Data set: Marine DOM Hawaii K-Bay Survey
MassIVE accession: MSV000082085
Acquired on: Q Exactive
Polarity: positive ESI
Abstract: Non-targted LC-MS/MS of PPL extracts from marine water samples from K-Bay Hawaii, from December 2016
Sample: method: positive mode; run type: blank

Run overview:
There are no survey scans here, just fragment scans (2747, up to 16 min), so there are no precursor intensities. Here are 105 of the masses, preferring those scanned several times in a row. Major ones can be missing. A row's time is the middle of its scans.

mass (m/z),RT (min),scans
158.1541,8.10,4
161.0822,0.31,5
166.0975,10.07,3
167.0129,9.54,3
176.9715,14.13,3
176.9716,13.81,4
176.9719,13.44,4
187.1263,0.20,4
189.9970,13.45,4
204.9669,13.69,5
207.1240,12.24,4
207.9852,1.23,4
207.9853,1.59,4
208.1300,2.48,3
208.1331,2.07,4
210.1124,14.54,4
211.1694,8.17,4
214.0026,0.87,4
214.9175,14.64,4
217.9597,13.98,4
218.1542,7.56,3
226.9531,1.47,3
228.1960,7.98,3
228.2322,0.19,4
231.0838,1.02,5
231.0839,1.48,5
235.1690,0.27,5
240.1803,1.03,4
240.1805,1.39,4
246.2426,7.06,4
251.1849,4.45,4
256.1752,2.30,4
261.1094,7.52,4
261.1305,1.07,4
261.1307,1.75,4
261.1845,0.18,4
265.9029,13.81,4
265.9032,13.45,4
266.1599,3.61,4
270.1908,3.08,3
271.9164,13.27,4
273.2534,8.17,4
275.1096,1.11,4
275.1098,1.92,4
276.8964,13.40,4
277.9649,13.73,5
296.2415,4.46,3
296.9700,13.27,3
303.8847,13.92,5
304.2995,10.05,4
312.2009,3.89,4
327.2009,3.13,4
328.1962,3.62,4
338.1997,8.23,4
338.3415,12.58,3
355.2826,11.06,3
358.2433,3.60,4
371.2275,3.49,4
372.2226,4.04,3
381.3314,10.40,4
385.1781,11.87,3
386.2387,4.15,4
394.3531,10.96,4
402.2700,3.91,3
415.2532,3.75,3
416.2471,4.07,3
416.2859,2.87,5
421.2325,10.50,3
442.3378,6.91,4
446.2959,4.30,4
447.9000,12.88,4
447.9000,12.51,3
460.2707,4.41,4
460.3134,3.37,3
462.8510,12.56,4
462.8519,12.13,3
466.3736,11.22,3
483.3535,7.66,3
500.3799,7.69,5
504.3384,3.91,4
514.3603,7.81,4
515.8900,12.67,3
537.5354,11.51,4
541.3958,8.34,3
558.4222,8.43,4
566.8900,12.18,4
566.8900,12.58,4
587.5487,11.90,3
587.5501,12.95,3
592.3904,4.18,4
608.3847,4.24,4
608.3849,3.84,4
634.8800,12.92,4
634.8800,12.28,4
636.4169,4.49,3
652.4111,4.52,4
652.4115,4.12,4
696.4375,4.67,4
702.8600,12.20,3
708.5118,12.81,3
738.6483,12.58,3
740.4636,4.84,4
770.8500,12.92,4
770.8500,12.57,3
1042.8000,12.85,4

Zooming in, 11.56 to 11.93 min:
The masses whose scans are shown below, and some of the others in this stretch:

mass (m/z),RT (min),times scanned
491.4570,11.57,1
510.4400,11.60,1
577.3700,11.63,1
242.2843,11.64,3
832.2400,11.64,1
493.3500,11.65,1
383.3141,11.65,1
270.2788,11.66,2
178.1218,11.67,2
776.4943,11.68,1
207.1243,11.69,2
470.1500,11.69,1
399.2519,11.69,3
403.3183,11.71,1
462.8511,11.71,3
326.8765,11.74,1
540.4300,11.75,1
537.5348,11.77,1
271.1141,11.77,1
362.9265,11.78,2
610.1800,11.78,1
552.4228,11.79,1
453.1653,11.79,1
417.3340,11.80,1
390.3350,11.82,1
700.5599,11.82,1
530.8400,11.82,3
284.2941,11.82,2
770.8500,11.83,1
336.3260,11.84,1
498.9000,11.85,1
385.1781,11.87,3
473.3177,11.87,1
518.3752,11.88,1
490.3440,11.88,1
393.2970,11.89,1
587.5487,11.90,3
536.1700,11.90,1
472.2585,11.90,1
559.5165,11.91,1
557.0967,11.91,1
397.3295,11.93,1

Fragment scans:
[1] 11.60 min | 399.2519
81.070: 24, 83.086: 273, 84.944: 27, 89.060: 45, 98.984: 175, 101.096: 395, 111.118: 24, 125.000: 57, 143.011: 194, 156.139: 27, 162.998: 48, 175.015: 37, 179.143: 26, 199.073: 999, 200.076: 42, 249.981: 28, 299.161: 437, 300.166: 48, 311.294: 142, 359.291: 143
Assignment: Formula C18H39O7P, ion [M+H]+. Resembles Tri(butoxyethyl)phosphate (CCCCOCCOP(=O)(OCCOCCCC)OCCOCCCC) but not peak for peak; possibly an isomer.
Peak formulas, by exact mass:
  299.161 C12H28O6P+
  199.073 C6H16O5P+
  143.011 C2H8O5P+
  125.000 C2H6O4P+
  101.096 C6H13O+
  98.984 H4O4P+
  83.086 C6H11+

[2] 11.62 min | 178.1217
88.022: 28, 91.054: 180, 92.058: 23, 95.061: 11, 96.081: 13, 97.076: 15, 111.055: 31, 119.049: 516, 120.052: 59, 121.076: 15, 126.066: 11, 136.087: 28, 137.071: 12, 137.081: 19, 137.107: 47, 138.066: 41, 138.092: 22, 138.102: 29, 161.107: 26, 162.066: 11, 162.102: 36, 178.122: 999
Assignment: Ion formula C11H16NO+; adduct and structure open.
Peak formulas, by exact mass:
  178.122 precursor
  138.092 C8H12NO+ (loss of C3H4)
  119.049 C8H7O+ (loss of C3H9N)
  91.054 C7H7+ (loss of C4H9NO)

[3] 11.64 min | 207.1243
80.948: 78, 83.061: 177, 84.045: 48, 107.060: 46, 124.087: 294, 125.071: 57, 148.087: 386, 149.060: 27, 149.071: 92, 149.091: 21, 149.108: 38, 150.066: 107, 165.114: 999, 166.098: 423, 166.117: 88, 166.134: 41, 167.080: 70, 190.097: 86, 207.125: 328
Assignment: Ion formula C10H15N4O+; adduct and structure open.
Peak formulas, by exact mass:
  207.125 precursor
  190.097 C10H12N3O+ (loss of NH3)
  166.098 C8H12N3O+ (loss of C2H3N)
  165.114 C8H13N4+ (loss of C2H2O)
  150.066 C7H8N3O+ (loss of C3H7N)
  149.071 C8H9N2O+ (loss of C2H6N2)
  148.087 C8H10N3+ (loss of C2H5NO)
  125.071 C6H9N2O+ (loss of C4H6N2)
  124.087 C6H10N3+ (loss of C4H5NO)
  107.060 C6H7N2+
  84.045 C4H6NO+
  83.061 C4H7N2+

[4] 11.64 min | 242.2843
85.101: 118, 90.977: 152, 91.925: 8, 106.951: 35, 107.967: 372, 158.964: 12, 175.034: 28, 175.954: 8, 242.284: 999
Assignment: Ion formula C16H36N+; adduct and structure open. A better scan would help confirm this.

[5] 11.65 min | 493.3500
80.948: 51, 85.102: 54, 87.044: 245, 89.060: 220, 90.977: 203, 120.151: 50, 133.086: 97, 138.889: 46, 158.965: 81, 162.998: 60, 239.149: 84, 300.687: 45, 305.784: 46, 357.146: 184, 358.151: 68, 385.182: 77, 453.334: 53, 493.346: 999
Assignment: Small ions: 133.086 C6H13O3+, 89.060 C4H9O2+, 87.044 C4H7O2+, 85.102 C6H13+. Formula: undetermined. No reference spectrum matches.

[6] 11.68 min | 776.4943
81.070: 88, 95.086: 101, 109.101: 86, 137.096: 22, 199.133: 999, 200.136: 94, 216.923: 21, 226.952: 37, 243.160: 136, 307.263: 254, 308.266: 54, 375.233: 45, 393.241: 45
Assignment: Small ions: 109.101 C8H13+, 95.086 C7H11+, 81.070 C6H9+. Formula: undetermined. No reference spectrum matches.

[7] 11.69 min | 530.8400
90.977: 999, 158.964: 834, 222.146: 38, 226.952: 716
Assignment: Probably not a sample metabolite as such: salt cluster ion, C5H9O12Cl2Na7K+.

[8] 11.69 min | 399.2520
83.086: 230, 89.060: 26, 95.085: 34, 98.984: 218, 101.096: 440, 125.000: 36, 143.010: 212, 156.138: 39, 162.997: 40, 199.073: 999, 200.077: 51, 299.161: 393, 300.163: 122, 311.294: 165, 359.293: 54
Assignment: Tentative: Tri(butoxyethyl)phosphate (C18H39O7P, [M+H]+), C(CCC)OCCOP(=O)(OCCOCCCC)OCCOCCCC, or a close isomer.
Peak formulas, by exact mass:
  299.161 C12H28O6P+
  199.073 C6H16O5P+
  143.010 C2H8O5P+
  125.000 C2H6O4P+
  101.096 C6H13O+
  98.984 H4O4P+
  83.086 C6H11+

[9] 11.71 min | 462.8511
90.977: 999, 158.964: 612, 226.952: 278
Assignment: Probably not a sample metabolite as such: salt cluster ion, C4H8O10Cl2Na6K+.

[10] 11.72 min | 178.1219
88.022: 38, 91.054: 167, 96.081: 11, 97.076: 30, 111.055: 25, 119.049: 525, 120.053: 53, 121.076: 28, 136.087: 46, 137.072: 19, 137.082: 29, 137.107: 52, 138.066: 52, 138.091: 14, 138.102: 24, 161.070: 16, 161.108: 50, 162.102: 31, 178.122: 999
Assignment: Ion formula C11H16NO+; adduct and structure open.
Peak formulas, by exact mass:
  178.122 precursor
  119.049 C8H7O+ (loss of C3H9N)
  91.054 C7H7+ (loss of C4H9NO)

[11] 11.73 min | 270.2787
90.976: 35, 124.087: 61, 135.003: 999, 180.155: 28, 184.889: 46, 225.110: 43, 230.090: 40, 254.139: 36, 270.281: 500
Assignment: Ion formula probably C17H36NO+. A better scan would help confirm this. Much of the strong signal is not assigned to this ion.

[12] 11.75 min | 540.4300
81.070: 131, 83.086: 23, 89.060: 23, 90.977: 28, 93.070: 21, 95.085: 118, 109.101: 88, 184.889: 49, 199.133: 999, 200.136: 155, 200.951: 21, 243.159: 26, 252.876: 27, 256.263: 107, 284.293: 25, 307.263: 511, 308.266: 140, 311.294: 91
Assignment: Small ions: 109.101 C8H13+, 95.085 C7H11+, 81.070 C6H9+. Formula: undetermined. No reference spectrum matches.

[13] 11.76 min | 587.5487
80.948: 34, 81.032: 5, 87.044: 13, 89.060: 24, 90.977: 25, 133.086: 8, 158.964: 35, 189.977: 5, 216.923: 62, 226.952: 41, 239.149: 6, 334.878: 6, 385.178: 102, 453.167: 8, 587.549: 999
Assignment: Ion formula C36H72N2NaO2+; adduct and structure open. Another ion of the same compound would help confirm this.

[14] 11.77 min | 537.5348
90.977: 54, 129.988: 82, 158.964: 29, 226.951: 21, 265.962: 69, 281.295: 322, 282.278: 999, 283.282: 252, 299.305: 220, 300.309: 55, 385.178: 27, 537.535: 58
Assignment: [M+H]+ of C34H68N2O2; a weak lead is N-[2-(hexadecanoylamino)ethyl]hexadecanamide, CCCCCCCCCCCCCCCC(=O)NCCNC(=O)CCCCCCCCCCCCCCC or something close to it. A better scan would help confirm this.
Peak formulas, by exact mass:
  537.535 precursor
  299.305 C18H39N2O+
  282.278 C18H36NO+
  281.295 C18H37N2+

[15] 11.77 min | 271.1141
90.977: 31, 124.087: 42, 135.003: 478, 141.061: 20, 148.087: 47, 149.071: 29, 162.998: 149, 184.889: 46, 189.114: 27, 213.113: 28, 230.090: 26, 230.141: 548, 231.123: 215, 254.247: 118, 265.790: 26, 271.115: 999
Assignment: Formula: undetermined. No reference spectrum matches.

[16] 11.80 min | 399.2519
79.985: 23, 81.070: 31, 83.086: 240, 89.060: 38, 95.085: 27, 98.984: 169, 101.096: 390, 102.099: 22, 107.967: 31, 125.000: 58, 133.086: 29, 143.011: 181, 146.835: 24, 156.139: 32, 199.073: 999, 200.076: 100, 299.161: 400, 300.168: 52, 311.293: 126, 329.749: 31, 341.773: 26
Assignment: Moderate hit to Tri(butoxyethyl)phosphate, CCCCOCCOP(=O)(OCCOCCCC)OCCOCCCC; C18H39O7P as [M+H]+. The formula is firmer than the structure.
Peak formulas, by exact mass:
  299.161 C12H28O6P+
  199.073 C6H16O5P+
  143.011 C2H8O5P+
  125.000 C2H6O4P+
  101.096 C6H13O+
  98.984 H4O4P+
  83.086 C6H11+

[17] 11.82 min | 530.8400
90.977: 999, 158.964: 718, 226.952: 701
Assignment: Probably not a sample metabolite as such: salt cluster ion, C5H9O12Cl2Na7K+.

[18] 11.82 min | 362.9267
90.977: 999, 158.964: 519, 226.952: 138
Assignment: Reads as salt cluster ion.

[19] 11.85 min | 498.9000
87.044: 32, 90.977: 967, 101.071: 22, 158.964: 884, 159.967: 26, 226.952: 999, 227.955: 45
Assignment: Reads as salt cluster ion.

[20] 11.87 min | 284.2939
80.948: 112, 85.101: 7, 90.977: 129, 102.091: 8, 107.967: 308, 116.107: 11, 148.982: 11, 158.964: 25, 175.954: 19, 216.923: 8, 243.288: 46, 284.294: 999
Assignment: Ion formula probably C18H38NO+.

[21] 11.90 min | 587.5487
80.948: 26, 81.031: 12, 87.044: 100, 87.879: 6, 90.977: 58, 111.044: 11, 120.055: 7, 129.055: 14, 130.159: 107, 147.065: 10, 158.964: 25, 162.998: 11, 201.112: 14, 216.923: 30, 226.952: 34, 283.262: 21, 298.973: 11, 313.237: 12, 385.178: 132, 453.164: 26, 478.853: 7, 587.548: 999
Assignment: Ion formula probably C36H72N2NaO2+. Another ion of the same compound would help confirm this.

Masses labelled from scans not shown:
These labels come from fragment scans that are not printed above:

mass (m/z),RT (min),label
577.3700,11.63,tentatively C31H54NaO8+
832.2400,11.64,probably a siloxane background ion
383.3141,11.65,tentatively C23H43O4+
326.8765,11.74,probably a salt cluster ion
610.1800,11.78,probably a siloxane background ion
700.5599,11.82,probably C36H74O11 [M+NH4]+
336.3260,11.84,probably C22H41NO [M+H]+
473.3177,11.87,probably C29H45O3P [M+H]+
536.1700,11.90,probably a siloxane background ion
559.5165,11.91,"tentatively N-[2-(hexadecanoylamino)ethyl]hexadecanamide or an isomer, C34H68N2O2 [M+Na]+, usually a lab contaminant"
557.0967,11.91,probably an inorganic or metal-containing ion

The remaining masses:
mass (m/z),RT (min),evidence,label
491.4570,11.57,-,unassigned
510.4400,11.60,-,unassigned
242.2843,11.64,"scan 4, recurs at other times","probably C16H36N+ (perhaps background, or a peak's tail)"
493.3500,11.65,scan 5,unassigned
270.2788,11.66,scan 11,tentatively C17H36NO+ (the spectrum may be mixed)
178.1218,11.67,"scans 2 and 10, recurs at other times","C11H16NO+ (perhaps background, or a peak's tail)"
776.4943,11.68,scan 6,unassigned
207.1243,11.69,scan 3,C10H15N4O+
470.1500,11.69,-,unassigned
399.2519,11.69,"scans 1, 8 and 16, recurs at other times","tentatively Tri(butoxyethyl)phosphate or an isomer, C18H39O7P [M+H]+, usually a lab contaminant (perhaps background, or a peak's tail)"
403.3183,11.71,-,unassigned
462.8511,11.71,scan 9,probably a salt cluster ion
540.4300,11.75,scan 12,unassigned
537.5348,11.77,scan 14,"tentatively N-[2-(hexadecanoylamino)ethyl]hexadecanamide or an isomer, C34H68N2O2 [M+H]+, usually a lab contaminant"
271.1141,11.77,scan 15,unassigned
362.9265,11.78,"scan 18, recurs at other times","probably a salt cluster ion (perhaps background, or a peak's tail)"
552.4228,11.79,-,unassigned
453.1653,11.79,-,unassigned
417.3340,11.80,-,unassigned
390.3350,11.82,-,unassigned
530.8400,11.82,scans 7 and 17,probably a salt cluster ion
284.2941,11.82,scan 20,tentatively C18H38NO+
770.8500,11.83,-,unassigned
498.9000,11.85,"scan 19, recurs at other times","probably a salt cluster ion (perhaps background, or a peak's tail)"
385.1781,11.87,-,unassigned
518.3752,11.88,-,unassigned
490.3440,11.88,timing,probably [M+NH4]+ of the molecule that gives 473.3177 (C29H45O3P)
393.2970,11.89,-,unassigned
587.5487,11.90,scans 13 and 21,probably C36H72N2NaO2+
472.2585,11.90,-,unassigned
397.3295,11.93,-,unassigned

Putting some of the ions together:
- At 11.87 min, 2 masses probably come from one molecule, C29H45O3P: 473.3177 [M+H]+ and 490.3440 [M+NH4]+.